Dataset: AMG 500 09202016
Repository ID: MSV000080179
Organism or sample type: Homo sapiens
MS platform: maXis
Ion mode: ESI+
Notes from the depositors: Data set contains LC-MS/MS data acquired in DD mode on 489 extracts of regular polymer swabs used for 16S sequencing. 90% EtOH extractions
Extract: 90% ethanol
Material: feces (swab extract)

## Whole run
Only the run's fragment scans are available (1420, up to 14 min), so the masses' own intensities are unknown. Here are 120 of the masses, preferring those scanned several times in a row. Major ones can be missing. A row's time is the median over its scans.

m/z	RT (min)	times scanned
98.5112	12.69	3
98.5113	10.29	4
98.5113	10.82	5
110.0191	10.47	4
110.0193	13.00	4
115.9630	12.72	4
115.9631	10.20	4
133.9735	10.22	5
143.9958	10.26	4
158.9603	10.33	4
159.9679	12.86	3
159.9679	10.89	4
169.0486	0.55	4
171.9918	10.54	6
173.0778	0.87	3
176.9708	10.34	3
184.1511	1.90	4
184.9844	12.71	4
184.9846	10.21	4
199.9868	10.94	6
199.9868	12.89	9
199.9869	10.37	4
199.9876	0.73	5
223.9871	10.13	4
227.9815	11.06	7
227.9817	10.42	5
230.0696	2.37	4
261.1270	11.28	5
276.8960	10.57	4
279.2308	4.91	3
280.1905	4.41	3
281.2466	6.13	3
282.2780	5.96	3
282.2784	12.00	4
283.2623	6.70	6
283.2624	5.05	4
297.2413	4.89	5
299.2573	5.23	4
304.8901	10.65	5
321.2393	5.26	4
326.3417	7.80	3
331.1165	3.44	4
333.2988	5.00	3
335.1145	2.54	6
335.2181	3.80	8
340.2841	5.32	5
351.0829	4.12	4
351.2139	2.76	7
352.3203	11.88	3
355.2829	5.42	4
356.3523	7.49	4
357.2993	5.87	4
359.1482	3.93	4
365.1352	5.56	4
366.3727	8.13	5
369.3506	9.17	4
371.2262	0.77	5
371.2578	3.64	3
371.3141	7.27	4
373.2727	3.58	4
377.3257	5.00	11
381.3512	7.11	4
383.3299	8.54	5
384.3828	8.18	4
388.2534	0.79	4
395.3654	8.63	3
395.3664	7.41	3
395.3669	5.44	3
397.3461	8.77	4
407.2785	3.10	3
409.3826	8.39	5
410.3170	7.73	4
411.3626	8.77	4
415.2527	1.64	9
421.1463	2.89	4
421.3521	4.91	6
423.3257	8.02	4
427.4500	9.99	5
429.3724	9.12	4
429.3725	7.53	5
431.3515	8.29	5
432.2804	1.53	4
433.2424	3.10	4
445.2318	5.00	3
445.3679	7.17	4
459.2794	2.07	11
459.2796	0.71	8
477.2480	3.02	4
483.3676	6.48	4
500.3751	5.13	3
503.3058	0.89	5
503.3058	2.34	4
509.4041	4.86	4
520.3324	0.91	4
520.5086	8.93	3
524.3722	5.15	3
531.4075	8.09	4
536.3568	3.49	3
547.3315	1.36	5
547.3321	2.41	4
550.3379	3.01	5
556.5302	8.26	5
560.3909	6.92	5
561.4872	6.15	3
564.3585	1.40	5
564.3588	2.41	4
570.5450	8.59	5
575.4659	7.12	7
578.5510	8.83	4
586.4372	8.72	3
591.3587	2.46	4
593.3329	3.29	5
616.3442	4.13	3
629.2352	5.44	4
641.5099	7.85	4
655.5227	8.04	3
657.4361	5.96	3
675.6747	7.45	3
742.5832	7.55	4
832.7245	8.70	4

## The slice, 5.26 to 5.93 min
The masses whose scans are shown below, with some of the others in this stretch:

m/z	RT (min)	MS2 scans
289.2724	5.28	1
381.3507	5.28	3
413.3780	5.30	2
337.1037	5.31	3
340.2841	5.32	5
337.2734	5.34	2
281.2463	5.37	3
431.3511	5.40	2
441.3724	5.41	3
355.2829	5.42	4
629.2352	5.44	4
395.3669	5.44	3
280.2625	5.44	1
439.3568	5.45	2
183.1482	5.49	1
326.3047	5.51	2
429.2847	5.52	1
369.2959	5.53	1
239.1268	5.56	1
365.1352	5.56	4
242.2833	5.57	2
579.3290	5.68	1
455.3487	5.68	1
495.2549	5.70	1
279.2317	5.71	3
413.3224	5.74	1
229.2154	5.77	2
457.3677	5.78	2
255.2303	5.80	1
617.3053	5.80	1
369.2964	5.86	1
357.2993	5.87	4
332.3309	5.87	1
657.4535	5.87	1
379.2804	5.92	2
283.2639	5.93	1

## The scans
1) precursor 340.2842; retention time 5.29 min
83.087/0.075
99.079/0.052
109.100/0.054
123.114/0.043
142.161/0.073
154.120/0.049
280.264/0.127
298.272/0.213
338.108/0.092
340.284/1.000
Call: Composition C20H38NO3+; not identified further.

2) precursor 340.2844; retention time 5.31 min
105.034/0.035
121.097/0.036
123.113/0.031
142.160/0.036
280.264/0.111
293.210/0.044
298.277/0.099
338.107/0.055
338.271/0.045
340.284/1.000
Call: Composition C20H38NO3+; not identified further.

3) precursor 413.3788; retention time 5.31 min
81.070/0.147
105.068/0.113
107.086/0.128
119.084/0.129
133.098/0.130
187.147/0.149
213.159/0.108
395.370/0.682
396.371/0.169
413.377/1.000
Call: Fragments with one fitting formula: 119.084 C9H11+, 107.086 C8H11+, 81.070 C6H9+.

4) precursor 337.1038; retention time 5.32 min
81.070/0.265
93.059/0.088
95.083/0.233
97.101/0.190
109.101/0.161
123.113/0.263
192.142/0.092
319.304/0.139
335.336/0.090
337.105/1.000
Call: Ion formula probably C18H18NaO5+.

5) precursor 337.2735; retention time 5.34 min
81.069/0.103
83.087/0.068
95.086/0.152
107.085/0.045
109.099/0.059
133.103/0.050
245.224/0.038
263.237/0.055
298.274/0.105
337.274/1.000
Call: Fragments with one fitting formula: 107.085 C8H11+, 95.086 C7H11+, 81.069 C6H9+.

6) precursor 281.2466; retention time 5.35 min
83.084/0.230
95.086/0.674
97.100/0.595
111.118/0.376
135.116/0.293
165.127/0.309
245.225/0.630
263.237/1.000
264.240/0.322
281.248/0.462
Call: Composition C18H33O2+; not identified further. This scan alone may not settle the call.

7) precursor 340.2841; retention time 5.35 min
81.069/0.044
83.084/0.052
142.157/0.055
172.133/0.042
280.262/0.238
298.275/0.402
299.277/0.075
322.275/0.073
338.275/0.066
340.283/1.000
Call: Composition C20H38NO3+; not identified further. This scan alone may not settle the call.

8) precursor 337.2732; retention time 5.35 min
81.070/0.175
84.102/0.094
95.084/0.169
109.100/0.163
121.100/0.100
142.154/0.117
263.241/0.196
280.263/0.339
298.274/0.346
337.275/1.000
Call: Fragments with one fitting formula: 121.100 C9H13+, 109.100 C8H13+, 81.070 C6H9+.

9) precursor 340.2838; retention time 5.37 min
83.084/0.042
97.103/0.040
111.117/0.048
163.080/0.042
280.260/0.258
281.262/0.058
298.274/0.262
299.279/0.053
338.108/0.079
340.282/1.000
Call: Composition C20H38NO3+; not identified further. This scan alone may not settle the call.

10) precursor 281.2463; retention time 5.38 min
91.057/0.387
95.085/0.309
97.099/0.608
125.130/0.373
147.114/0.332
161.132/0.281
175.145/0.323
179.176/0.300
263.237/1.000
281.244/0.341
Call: Composition C18H33O2+; not identified further. This scan alone may not settle the call. Some main peaks are unassigned, so the spectrum may be mixed.

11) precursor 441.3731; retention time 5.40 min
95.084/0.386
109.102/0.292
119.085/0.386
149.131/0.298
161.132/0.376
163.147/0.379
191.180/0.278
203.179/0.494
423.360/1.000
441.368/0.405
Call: Composition C30H49O2+; not identified further. Class: Prenol lipids.
Fragment ions: 95.084: C7H11+; 119.085: C9H11+; 149.131: C11H17+; 161.132: C12H17+; 163.147: C12H19+; 203.179: C15H23+; 423.360: C30H47O+ loss of H2O; 441.368: precursor

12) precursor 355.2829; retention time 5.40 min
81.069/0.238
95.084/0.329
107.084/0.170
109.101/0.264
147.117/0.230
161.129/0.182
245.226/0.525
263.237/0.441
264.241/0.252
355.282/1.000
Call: Composition C21H39O4+; not identified further. This scan alone may not settle the call.

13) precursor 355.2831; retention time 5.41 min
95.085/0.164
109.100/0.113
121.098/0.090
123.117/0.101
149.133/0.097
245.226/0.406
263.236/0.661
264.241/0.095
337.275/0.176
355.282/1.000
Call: Ion C21H39O4+, likely [M+H]+ of C21H38O4; structure open. Class: Fatty Acyls.
Fragment ions: 95.085: C7H11+; 109.100: C8H13+; 245.226: C18H29+; 263.236: C18H31O+ loss of C3H8O3; 355.282: precursor

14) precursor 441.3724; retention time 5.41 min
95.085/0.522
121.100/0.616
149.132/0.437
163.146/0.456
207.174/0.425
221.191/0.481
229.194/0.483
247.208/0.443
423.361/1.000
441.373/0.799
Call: Precursor loses H2O to 423.361. Tentative formulas, best first: C30H49O2+ 0.90. Assuming C30H49O2+: assigned ions: 423.361 C30H47O+, 229.194 C17H25+, 163.146 C12H19+, 121.100 C9H13+, 95.085 C7H11+.

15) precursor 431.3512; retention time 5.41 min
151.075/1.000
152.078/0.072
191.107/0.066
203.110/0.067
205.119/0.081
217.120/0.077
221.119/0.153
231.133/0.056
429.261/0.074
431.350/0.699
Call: Ion formula probably C28H47O3+. This scan alone may not settle the call.
Fragment ions: 151.075: C9H11O2+; 217.120: C14H17O2+; 431.350: precursor

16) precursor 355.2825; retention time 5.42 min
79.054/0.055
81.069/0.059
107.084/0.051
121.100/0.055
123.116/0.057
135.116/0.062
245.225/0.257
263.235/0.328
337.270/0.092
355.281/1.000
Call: Tentative: MG 18:2 (C21H38O4, [M+H]+). The chain is known only by its carbons and double bonds. Class: monoacylglycerol.
Fragment ions: 79.054: C6H7+; 81.069: C6H9+; 107.084: C8H11+; 121.100: C9H13+; 123.116: C9H15+; 135.116: C10H15+; 245.225: C18H29+; 263.235: C18H31O+ loss of C3H8O3; 337.270: C21H37O3+ loss of H2O; 355.281: precursor

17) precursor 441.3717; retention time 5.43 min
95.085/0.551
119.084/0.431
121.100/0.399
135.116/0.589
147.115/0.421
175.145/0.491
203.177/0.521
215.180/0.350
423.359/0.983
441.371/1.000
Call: Composition C30H49O2+; not identified further. Class: Prenol lipids.
Fragment ions: 95.085: C7H11+; 119.084: C9H11+; 121.100: C9H13+; 135.116: C10H15+; 147.115: C11H15+; 203.177: C15H23+; 423.359: C30H47O+ loss of H2O; 441.371: precursor

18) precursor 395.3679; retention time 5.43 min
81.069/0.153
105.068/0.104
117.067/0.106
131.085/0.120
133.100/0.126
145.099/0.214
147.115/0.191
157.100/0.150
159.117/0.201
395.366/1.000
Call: Ion formula probably C29H47+.

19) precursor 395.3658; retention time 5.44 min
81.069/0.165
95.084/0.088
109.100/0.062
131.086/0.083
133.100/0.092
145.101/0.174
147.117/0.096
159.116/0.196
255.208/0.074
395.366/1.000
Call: Ion C29H47+, likely [M+H-2H2O]+ of C29H50O2; structure open.
Fragment ions: 81.069: C6H9+; 95.084: C7H11+; 109.100: C8H13+; 131.086: C10H11+; 133.100: C10H13+; 145.101: C11H13+; 159.116: C12H15+; 255.208: C19H27+; 395.366: precursor

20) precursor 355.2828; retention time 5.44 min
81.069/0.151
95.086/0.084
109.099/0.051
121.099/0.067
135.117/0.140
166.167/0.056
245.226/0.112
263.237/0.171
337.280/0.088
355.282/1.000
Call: Composition C21H39O4+; not identified further. This scan alone may not settle the call.

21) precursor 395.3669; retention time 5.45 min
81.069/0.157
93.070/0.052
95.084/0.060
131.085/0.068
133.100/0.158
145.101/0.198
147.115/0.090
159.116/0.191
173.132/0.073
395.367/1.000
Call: Ion formula probably C29H47+. Class: Steroids and steroid derivatives.
Ranked candidates: Ikshusterol, CCC(CCC(C)C1CCC2C3C(O)C=C4CC(O)CCC4(C)C3CCC12C)C(C)C as [M+H-2H2O]+ 0.19; Stigmast-4-ene-3,6-diol, CCC(CCC(C)C1CCC2C3CC(O)C4=CC(O)CCC4(C)C3CCC12C)C(C)C as [M+H-2H2O]+ 0.04; CCC(CCC(C)C1CCC2C3C=CC4=CC=CCC4(C)C3CCC12C)C(C)C as [M+H]+ 0.04; other 0.73
Fragment ions: 81.069: C6H9+; 95.084: C7H11+; 131.085: C10H11+; 133.100: C10H13+; 145.101: C11H13+; 147.115: C11H15+; 159.116: C12H15+; 173.132: C13H17+; 395.367: precursor

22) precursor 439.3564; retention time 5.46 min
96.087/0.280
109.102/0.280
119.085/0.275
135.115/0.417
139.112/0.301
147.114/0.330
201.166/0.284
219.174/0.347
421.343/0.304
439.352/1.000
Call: Composition C30H47O2+; not identified further. This scan alone may not settle the call.

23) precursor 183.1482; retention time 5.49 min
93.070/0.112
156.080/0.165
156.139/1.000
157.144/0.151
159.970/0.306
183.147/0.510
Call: Composition C10H19N2O+; not identified further. This scan alone may not settle the call.

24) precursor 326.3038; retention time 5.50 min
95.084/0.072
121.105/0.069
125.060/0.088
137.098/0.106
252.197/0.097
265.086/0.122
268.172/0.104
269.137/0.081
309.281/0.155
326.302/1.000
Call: Composition C20H40NO2+; not identified further.

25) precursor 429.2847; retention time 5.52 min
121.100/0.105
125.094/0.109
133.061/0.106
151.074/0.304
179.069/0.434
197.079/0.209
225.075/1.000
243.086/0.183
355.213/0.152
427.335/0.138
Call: Fragments with one fitting formula: 121.100 C9H13+.

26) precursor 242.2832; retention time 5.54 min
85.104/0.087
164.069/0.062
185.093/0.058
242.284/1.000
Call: Composition C16H36N+; not identified further.

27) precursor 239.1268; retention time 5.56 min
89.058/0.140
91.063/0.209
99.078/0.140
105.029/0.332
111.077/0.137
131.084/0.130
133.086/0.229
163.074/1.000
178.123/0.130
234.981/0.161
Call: Ion formula probably C13H19O4+. The call may need more than this one scan.

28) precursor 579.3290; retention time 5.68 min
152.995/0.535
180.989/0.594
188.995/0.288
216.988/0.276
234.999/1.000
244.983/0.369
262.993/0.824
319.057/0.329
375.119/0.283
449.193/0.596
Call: Ion formula probably C28H52O10P+.
Fragment ions: 152.995: C3H6O5P+; 180.989: C4H6O6P+; 216.988: C7H6O6P+; 244.983: C8H6O7P+; 262.993: C8H8O8P+; 449.193: C20H34O9P+

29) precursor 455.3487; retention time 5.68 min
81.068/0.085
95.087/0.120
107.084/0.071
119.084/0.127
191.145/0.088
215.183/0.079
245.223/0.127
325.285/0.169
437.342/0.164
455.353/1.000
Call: Fragments with one fitting formula: 119.084 C9H11+, 107.084 C8H11+.

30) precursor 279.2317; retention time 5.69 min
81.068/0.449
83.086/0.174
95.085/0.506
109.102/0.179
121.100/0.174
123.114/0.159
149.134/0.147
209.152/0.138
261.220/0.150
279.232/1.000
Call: Precursor loses H2O to 261.220. Fragments with one fitting formula: 121.100 C9H13+, 95.085 C7H11+, 83.086 C6H11+.

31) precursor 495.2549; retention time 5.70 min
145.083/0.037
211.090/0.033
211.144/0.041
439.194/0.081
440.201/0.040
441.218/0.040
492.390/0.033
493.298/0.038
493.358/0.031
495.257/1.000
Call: No annotation.

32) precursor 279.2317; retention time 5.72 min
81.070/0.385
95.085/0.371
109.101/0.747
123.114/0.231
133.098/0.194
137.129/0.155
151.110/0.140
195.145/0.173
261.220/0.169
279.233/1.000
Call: Precursor loses H2O to 261.220. Fragments with one fitting formula: 109.101 C8H13+, 95.085 C7H11+.

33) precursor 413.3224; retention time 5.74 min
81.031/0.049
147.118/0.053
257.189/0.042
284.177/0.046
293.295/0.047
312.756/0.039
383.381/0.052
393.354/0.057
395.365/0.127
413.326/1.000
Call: Unassigned.

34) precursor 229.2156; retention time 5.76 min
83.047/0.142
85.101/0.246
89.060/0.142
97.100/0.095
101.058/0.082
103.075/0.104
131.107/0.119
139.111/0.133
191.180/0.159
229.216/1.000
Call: Composition C14H29O2+; not identified further. Class: Fatty Acyls.
Fragment ions: 85.101: C6H13+; 97.100: C7H13+; 101.058: C5H9O2+; 103.075: C5H11O2+; 131.107: C7H15O2+ loss of C7H14; 229.216: precursor

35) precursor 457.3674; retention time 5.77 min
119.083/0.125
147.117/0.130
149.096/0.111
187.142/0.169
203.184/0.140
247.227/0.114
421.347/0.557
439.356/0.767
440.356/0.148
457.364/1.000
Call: Precursor loses H2O to 439.356.

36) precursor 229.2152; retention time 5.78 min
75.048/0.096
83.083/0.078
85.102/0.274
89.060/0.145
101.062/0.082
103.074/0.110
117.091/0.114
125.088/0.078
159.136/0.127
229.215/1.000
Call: Ion C14H29O2+, likely [M+H]+ of C14H28O2; structure open.

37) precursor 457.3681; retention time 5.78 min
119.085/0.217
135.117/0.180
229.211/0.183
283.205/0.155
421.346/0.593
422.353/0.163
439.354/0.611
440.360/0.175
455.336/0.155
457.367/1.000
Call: Precursor loses H2O to 439.354, 2 H2O to 421.346. Fragments with one fitting formula: 119.085 C9H11+.

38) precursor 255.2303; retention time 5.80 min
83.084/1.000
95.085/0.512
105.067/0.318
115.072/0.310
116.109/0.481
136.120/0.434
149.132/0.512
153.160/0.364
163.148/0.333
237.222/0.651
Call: Composition C16H31O2+; not identified further. Some main peaks are unassigned, so the spectrum may be mixed.

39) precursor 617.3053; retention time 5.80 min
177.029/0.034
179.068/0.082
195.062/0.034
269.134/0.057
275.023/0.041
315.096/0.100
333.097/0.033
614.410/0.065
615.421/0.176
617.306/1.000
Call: Unassigned.

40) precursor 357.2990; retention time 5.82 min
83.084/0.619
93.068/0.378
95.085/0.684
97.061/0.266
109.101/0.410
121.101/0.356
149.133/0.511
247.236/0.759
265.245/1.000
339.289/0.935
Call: Composition C21H41O4+; not identified further. This scan alone may not settle the call.

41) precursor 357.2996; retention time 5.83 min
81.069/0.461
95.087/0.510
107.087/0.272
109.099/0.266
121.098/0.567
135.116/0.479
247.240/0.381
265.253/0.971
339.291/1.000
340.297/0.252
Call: Composition C21H41O4+; not identified further.

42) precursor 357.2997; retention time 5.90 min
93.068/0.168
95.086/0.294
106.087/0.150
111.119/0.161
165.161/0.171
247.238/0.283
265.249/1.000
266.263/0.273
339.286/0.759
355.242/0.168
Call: Composition C21H41O4+; not identified further.

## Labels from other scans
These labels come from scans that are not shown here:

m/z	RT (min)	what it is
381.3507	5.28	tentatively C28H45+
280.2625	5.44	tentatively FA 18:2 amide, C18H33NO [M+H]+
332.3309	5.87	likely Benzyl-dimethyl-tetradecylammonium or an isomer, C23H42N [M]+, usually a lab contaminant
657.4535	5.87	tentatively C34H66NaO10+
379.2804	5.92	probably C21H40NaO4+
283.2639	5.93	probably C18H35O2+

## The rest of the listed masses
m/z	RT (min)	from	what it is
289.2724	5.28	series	probably a PEG-type polymer or detergent, one of a series 44.026 Da apart in neutral mass
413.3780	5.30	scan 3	unassigned
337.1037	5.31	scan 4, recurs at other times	tentatively C18H18NaO5+ (perhaps background, or a peak's tail)
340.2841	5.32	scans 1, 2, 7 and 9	probably C20H38NO3+
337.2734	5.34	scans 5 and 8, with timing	probably [M+H-H2O]+ of the molecule that gives 355.2829 (tentatively MG 18:2 or an isomer)
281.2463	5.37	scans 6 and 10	probably C18H33O2+
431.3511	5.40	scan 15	tentatively C28H47O3+
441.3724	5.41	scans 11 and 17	C30H49O2+
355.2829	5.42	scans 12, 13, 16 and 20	tentatively MG 18:2 or an isomer, C21H38O4 [M+H]+
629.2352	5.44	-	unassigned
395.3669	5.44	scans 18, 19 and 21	probably C29H50O2 [M+H-2H2O]+
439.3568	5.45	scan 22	probably C30H47O2+
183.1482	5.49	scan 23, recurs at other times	probably C10H19N2O+ (perhaps background, or a peak's tail)
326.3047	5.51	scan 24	probably C20H40NO2+
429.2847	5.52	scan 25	unassigned
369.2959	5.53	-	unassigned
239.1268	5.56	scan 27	tentatively C13H19O4+
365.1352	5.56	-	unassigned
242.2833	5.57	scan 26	probably C16H36N+
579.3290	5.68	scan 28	tentatively C28H52O10P+
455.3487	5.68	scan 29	unassigned
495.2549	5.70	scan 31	unassigned
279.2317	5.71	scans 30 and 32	unassigned
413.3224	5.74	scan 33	unassigned
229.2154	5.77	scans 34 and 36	probably C14H28O2 [M+H]+
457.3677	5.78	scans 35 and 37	unassigned
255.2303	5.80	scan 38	probably C16H31O2+ (the spectrum may be mixed)
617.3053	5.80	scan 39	unassigned
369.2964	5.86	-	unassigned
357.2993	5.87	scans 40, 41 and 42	probably C21H41O4+

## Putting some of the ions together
- At 5.42 min, 2 masses probably come from one molecule, tentatively MG 18:2 or an isomer (C21H38O4): 355.2829 [M+H]+ and 337.2734 [M+H-H2O]+.